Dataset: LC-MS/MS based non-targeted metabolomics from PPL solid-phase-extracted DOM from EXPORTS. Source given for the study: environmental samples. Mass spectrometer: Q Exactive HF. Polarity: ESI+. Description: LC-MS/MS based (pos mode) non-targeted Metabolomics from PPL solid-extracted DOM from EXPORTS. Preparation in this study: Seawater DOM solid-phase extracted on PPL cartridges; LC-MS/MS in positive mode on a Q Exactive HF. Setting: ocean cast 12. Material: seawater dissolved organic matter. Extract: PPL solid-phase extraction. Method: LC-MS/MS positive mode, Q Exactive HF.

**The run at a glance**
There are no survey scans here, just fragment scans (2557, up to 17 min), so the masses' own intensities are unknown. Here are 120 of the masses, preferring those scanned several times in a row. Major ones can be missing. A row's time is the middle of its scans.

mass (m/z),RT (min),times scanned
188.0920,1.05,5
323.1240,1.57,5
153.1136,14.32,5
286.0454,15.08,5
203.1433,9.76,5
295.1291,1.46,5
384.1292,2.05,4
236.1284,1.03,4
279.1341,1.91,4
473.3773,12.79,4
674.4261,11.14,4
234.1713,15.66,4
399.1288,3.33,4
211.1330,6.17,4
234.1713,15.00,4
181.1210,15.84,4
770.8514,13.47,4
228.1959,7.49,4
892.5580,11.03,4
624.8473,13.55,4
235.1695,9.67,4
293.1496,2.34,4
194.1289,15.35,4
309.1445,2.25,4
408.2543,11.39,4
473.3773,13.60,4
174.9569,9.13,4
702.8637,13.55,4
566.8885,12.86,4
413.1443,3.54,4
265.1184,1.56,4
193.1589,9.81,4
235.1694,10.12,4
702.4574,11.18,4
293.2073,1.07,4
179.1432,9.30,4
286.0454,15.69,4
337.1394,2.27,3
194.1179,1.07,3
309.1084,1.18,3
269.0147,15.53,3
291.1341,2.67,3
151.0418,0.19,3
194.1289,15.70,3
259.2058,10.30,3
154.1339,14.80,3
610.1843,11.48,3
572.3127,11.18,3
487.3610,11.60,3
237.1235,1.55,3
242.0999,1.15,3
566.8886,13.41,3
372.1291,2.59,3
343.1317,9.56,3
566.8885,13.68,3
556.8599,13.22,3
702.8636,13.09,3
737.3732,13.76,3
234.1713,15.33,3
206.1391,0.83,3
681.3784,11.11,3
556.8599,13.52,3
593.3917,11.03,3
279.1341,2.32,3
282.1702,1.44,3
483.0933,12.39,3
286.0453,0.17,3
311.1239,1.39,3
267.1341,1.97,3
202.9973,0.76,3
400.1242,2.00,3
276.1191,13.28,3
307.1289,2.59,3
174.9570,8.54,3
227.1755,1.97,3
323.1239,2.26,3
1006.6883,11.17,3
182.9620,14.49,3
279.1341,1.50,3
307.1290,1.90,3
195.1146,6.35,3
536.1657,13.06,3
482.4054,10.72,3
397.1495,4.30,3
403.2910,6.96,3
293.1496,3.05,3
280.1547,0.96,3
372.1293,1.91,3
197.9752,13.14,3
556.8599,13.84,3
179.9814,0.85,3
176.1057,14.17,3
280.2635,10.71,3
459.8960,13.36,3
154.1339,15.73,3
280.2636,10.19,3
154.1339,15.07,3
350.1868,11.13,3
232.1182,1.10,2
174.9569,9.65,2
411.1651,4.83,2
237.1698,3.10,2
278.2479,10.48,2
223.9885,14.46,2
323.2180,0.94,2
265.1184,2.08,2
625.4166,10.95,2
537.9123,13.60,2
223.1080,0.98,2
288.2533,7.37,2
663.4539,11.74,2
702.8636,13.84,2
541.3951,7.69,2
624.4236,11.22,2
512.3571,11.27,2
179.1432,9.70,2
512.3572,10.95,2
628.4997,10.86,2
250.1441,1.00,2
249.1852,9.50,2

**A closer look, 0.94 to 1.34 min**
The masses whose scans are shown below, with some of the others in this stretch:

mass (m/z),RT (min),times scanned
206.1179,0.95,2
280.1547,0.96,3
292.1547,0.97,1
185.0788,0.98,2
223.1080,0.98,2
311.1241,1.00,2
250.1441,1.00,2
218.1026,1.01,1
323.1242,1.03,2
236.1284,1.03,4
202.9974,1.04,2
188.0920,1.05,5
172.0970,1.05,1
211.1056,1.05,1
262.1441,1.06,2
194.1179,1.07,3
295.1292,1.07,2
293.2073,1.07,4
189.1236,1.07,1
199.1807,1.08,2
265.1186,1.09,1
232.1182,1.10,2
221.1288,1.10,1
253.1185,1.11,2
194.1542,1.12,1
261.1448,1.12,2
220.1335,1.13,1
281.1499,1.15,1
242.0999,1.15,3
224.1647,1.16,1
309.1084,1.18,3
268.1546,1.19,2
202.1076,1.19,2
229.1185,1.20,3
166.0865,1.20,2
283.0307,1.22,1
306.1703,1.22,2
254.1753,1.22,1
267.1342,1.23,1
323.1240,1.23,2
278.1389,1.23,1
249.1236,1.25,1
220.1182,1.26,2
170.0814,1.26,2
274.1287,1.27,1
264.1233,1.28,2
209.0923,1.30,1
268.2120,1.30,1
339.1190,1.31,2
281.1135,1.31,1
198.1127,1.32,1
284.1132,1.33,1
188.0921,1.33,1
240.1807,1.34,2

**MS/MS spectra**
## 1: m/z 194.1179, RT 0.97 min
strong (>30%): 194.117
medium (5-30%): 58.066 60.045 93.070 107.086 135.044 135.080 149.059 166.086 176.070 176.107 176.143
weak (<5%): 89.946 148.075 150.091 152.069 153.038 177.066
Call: Neutral losses: C2H7N to 149.059, C3H9N to 135.044. Fragments with one fitting formula: 150.091 C9H12NO+, 107.086 C8H11+, 93.070 C7H9+, 60.045 C2H6NO+.

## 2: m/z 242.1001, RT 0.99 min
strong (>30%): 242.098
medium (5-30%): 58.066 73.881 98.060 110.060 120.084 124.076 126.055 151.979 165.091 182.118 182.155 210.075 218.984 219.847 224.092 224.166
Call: Neutral losses: CH4O to 210.075. Fragments with one fitting formula: 98.060 C5H8NO+, 58.066 C3H8N+.

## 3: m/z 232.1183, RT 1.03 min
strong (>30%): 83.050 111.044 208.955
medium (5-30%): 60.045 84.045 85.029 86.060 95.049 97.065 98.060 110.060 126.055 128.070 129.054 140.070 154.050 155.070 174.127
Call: Tentative composition C10H18NO5+. The call may need more than this one scan. Confidence 0.74.
Fragment ions:
  154.050 C7H8NO3+
  140.070 C7H10NO2+ (C3H8O3 lost)
  129.054 C6H9O3+
  128.070 C6H10NO2+
  126.055 C6H8NO2+
  111.044 C6H7O2+
  110.060 C6H8NO+
  98.060 C5H8NO+
  97.065 C6H9O+
  95.049 C6H7O+
  86.060 C4H8NO+
  85.029 C4H5O2+
  84.045 C4H6NO+
  83.050 C5H7O+
  60.045 C2H6NO+

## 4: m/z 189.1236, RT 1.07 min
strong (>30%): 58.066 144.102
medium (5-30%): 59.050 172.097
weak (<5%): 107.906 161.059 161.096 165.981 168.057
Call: Ion formula C8H17N2O3+; adduct and structure open. Confidence 1.00.
Fragment ions:
  172.097 C8H14NO3+ (NH3 lost)
  144.102 C7H14NO2+ (CH3NO lost)
  59.050 C3H7O+
  58.066 C3H8N+

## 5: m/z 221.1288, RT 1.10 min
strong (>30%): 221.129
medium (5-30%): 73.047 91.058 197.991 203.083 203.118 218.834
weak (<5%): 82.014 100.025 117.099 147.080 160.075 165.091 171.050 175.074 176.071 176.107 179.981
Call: Tentative composition C12H17N2O2+.

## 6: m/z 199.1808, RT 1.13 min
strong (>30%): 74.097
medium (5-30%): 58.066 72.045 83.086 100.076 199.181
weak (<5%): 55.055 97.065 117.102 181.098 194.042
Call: Likely formula C11H22N2O ([M+H]+, ion C11H23N2O+). Confidence 0.95. Likely class: Organic carbonic acids and derivatives.
Structure candidates for C11H22N2O [M+H]+, most likely first:
  0.20 3-cyclohexyl-1,1-diethylurea, CCN(CC)C(=O)NC1CCCCC1
  0.80 other
Fragment ions:
  199.181 C11H23N2O+ (precursor)
  100.076 C5H10NO+ (C6H13N lost)
  83.086 C6H11+
  74.097 C4H12N+
  72.045 C3H6NO+
  58.066 C3H8N+
  55.055 C4H7+

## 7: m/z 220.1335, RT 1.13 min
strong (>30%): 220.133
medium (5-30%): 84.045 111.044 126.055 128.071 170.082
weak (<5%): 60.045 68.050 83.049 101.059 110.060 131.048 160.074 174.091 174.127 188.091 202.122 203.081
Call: Likely formula C13H17NO2 ([M+H]+, ion C13H18NO2+). Confidence 0.78.
Fragment ions:
  220.133 C13H18NO2+ (precursor)
  174.127 C12H16N+ (CH2O2 lost)
  128.071 C6H10NO2+ (C7H8 lost)
  126.055 C6H8NO2+ (C7H10 lost)
  111.044 C6H7O2+
  110.060 C6H8NO+
  101.059 C5H9O2+
  84.045 C4H6NO+
  83.049 C5H7O+
  68.050 C4H6N+
  60.045 C2H6NO+

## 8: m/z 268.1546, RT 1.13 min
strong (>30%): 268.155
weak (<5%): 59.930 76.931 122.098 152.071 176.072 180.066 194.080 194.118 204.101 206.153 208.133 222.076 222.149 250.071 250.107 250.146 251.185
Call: Ion formula C14H22NO4+; adduct and structure open.

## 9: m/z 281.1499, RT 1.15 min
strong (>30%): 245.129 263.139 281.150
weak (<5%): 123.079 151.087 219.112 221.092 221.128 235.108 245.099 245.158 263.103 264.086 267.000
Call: Ion formula C14H21N2O4+; adduct and structure open. This scan alone may not settle the call. Confidence 0.93.
Fragment ions:
  281.150 C14H21N2O4+ (precursor)
  245.129 C14H17N2O2+ (2 H2O lost)
  235.108 C12H15N2O3+ (C2H6O lost)

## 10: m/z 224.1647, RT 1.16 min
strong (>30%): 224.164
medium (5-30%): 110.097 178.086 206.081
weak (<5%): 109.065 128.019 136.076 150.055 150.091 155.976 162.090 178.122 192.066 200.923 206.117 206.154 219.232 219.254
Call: Tentative composition C13H22NO2+. This scan alone may not settle the call.

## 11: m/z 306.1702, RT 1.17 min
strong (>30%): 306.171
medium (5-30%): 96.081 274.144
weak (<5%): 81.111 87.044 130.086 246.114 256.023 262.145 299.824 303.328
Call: Likely formula C17H23NO4 ([M+H]+, ion C17H24NO4+). Confidence 0.72.
Structure candidates for C17H23NO4 [M+H]+, most likely first:
  0.14 COC(=O)C1=C(C)NC(C)=C(C(=O)OC)C1C1CC=CCC1
  0.86 other
Fragment ions:
  306.171 C17H24NO4+ (precursor)
  274.144 C16H20NO3+ (CH4O lost)
  262.145 C15H20NO3+ (C2H4O lost)
  130.086 C6H12NO2+
  96.081 C6H10N+
  87.044 C4H7O2+

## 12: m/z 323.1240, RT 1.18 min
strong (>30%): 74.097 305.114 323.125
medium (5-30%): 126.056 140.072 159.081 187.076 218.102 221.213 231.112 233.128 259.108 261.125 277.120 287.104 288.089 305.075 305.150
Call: Likely formula C15H18N2O6 ([M+H]+, ion C15H19N2O6+). Confidence 0.80.
Fragment ions:
  323.125 C15H19N2O6+ (precursor)
  305.114 C15H17N2O5+ (H2O lost)
  287.104 C15H15N2O4+ (2 H2O lost)
  277.120 C14H17N2O4+ (CH2O2 lost)
  261.125 C14H17N2O3+ (CH2O3 lost)
  259.108 C14H15N2O3+ (CH2O2 + H2O lost)
  218.102 C9H16NO5+
  187.076 C12H11O2+
  159.081 C11H11O+
  140.072 C7H10NO2+
  126.056 C6H8NO2+
  74.097 C4H12N+

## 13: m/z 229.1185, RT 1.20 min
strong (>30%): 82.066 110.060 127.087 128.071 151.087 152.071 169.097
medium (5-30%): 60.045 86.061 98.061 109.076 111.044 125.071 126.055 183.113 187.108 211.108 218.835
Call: Ion formula C10H17N2O4+; adduct and structure open. Confidence 1.00.
Structure candidates for C10H18N2O5 [M+H-H2O]+, most likely first:
  0.05 CC(=O)NC1C(O)OC(C)C(O)C1NC(C)=O
  0.05 2,4-diacetamido-2,4,6-trideoxy-altrose, CC(=O)NC1C(C)OC(O)C(NC(C)=O)C1O
  0.90 other
Fragment ions:
  211.108 C10H15N2O3+ (H2O lost)
  187.108 C8H15N2O3+ (C2H2O lost)
  183.113 C9H15N2O2+ (CH2O2 lost)
  169.097 C8H13N2O2+ (C2H4O2 lost)
  152.071 C8H10NO2+ (C2H7NO2 lost)
  151.087 C8H11N2O+ (C2H6O3 lost)
  128.071 C6H10NO2+
  127.087 C6H11N2O+
  126.055 C6H8NO2+
  125.071 C6H9N2O+
  111.044 C6H7O2+
  110.060 C6H8NO+
  109.076 C6H9N2+
  98.061 C5H8NO+
  86.061 C4H8NO+
  82.066 C5H8N+
  60.045 C2H6NO+

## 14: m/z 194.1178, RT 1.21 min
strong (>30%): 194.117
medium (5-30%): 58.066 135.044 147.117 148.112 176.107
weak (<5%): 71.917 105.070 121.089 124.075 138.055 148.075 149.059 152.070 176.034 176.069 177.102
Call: Ion formula C11H16NO2+; adduct and structure open. Confidence 1.00.
Fragment ions:
  194.117 C11H16NO2+ (precursor)
  176.107 C11H14NO+ (H2O lost)
  152.070 C8H10NO2+ (C3H6 lost)
  148.112 C10H14N+ (CH2O2 lost)
  148.075 C9H10NO+ (C2H6O lost)
  138.055 C7H8NO2+ (C4H8 lost)
  135.044 C8H7O2+ (C3H9N lost)
  124.075 C7H10NO+ (C4H6O lost)
  121.089 C8H11N+•
  105.070 C8H9+ (C3H7NO2 lost)
  58.066 C3H8N+

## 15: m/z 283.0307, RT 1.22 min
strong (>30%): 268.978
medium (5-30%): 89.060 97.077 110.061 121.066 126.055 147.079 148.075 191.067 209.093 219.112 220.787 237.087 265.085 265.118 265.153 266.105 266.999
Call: Unknown.

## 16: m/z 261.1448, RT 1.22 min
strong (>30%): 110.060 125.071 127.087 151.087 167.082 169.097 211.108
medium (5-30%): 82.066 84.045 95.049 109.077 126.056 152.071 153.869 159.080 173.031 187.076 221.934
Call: Likely formula C11H20N2O5 ([M+H]+, ion C11H21N2O5+). Confidence 0.96. Likely class: Organooxygen compounds.
Fragment ions:
  211.108 C10H15N2O3+
  169.097 C8H13N2O2+ (C3H8O3 lost)
  167.082 C8H11N2O2+
  152.071 C8H10NO2+
  151.087 C8H11N2O+
  127.087 C6H11N2O+
  126.056 C6H8NO2+
  125.071 C6H9N2O+
  110.060 C6H8NO+
  109.077 C6H9N2+
  95.049 C6H7O+
  84.045 C4H6NO+
  82.066 C5H8N+

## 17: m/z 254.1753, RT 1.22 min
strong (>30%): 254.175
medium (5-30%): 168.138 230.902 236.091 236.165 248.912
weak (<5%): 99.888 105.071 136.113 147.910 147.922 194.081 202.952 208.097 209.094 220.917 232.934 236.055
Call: Tentative composition C14H24NO3+. Another ion of the same compound would help confirm this.

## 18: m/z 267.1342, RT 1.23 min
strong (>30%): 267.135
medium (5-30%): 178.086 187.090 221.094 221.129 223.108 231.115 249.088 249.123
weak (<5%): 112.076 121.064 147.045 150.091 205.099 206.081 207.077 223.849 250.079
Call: Tentative composition C13H19N2O4+.

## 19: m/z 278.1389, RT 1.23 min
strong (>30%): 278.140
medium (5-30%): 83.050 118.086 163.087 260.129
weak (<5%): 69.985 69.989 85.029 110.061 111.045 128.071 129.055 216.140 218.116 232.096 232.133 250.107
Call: Ion formula C15H20NO4+; adduct and structure open. Confidence 0.98.
Fragment ions:
  278.140 C15H20NO4+ (precursor)
  260.129 C15H18NO3+ (H2O lost)
  232.133 C14H18NO2+ (CH2O2 lost)
  129.055 C6H9O3+
  128.071 C6H10NO2+
  118.086 C5H12NO2+
  111.045 C6H7O2+
  110.061 C6H8NO+
  85.029 C4H5O2+
  83.050 C5H7O+

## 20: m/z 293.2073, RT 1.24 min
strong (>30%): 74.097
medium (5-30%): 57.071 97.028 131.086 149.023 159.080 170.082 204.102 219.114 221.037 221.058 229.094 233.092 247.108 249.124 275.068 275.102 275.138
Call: Tentative composition C13H29N2O5+. Another ion of the same compound would help confirm this. Confidence 0.74.
Fragment ions:
  159.080 C11H11O+
  131.086 C10H11+
  97.028 C5H5O2+
  74.097 C4H12N+
  57.071 C4H9+

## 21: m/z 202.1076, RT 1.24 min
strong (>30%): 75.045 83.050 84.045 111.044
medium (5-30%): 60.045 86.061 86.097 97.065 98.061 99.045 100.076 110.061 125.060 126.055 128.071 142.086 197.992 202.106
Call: Ion formula C9H16NO4+; adduct and structure open. Confidence 1.00.
Fragment ions:
  202.106 C9H16NO4+ (precursor)
  142.086 C7H12NO2+ (C2H4O2 lost)
  128.071 C6H10NO2+ (C3H6O2 lost)
  126.055 C6H8NO2+ (C3H8O2 lost)
  125.060 C7H9O2+ (C2H7NO2 lost)
  111.044 C6H7O2+ (C3H9NO2 lost)
  110.061 C6H8NO+ (C3H8O3 lost)
  100.076 C5H10NO+
  99.045 C5H7O2+
  98.061 C5H8NO+
  97.065 C6H9O+
  86.097 C5H12N+
  86.061 C4H8NO+
  84.045 C4H6NO+
  83.050 C5H7O+
  75.045 C3H7O2+
  60.045 C2H6NO+

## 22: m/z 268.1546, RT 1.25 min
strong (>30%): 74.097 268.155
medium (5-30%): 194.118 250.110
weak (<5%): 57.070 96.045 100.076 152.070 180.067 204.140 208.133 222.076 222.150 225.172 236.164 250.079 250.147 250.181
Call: Ion formula C14H22NO4+; adduct and structure open. Confidence 0.99.
Fragment ions:
  268.155 C14H22NO4+ (precursor)
  222.150 C13H20NO2+ (CH2O2 lost)
  208.133 C12H18NO2+ (C2H4O2 lost)
  204.140 C13H18NO+ (CH2O2 + H2O lost)
  194.118 C11H16NO2+ (C3H6O2 lost)
  180.067 C9H10NO3+ (C5H12O lost)
  100.076 C5H10NO+
  96.045 C5H6NO+
  74.097 C4H12N+
  57.070 C4H9+

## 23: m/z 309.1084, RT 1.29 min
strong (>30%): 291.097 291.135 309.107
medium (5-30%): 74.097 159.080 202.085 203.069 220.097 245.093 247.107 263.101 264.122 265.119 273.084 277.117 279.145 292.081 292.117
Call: Neutral losses: CO2 to 265.119, CH2O2 + H2O to 245.093. Fragments with one fitting formula: 74.097 C4H12N+.

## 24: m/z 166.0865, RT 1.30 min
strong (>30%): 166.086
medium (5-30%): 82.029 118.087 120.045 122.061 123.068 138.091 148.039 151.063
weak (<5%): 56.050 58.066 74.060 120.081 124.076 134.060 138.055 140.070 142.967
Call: Ion formula C9H12NO2+; adduct and structure open. Confidence 1.00.
Fragment ions:
  166.086 C9H12NO2+ (precursor)
  151.063 C8H9NO2+•
  140.070 C7H10NO2+ (C2H2 lost)
  138.091 C8H12NO+ (CO lost)
  138.055 C7H8NO2+ (C2H4 lost)
  134.060 C8H8NO+ (CH4O lost)
  124.076 C7H10NO+ (C2H2O lost)
  123.068 C7H9NO+•
  122.061 C7H8NO+ (C2H4O lost)
  120.081 C8H10N+ (CH2O2 lost)
  120.045 C7H6NO+ (C2H6O lost)
  82.029 C4H4NO+ (C5H8O lost)
  74.060 C3H8NO+ (C6H4O lost)
  58.066 C3H8N+
  56.050 C3H6N+

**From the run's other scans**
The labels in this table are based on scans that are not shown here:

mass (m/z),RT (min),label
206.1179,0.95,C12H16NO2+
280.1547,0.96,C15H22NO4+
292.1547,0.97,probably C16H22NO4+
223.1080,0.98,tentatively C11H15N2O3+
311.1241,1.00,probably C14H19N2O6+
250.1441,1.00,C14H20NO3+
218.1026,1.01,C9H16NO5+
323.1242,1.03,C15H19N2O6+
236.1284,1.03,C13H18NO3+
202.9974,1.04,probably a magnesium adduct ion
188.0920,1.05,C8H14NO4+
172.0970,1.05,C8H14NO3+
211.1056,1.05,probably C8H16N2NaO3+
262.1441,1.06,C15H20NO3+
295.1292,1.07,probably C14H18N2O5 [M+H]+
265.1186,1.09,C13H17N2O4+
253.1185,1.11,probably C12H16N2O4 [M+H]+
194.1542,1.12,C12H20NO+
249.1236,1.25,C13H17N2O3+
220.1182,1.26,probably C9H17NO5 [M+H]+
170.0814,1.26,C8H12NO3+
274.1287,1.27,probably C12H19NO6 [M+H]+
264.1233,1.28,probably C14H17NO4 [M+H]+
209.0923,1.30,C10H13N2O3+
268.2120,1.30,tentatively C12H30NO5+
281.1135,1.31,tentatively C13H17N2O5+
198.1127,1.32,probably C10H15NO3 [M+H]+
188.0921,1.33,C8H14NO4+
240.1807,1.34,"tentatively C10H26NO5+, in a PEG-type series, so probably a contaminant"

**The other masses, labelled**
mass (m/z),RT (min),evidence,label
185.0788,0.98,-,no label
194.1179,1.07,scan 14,C11H16NO2+
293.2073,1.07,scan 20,tentatively C13H29N2O5+
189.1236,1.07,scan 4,C8H17N2O3+
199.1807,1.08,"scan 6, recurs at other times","probably C11H22N2O [M+H]+ (perhaps background, or a peak's tail)"
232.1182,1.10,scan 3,tentatively C10H18NO5+
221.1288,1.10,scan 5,tentatively C12H17N2O2+
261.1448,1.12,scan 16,probably C11H20N2O5 [M+H]+
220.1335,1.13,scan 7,probably C13H17NO2 [M+H]+
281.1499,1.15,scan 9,probably C14H21N2O4+
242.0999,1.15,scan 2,no label
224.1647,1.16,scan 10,tentatively C13H22NO2+
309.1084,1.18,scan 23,no label
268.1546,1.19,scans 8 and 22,probably C14H22NO4+
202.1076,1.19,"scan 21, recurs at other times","C9H16NO4+ (perhaps background, or a peak's tail)"
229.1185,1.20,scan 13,C10H17N2O4+
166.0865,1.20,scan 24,C9H12NO2+
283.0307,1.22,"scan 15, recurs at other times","no label (perhaps background, or a peak's tail)"
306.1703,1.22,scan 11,probably C17H23NO4 [M+H]+
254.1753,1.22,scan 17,tentatively C14H24NO3+
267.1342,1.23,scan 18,tentatively C13H19N2O4+
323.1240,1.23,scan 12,probably C15H18N2O6 [M+H]+
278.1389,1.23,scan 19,C15H20NO4+
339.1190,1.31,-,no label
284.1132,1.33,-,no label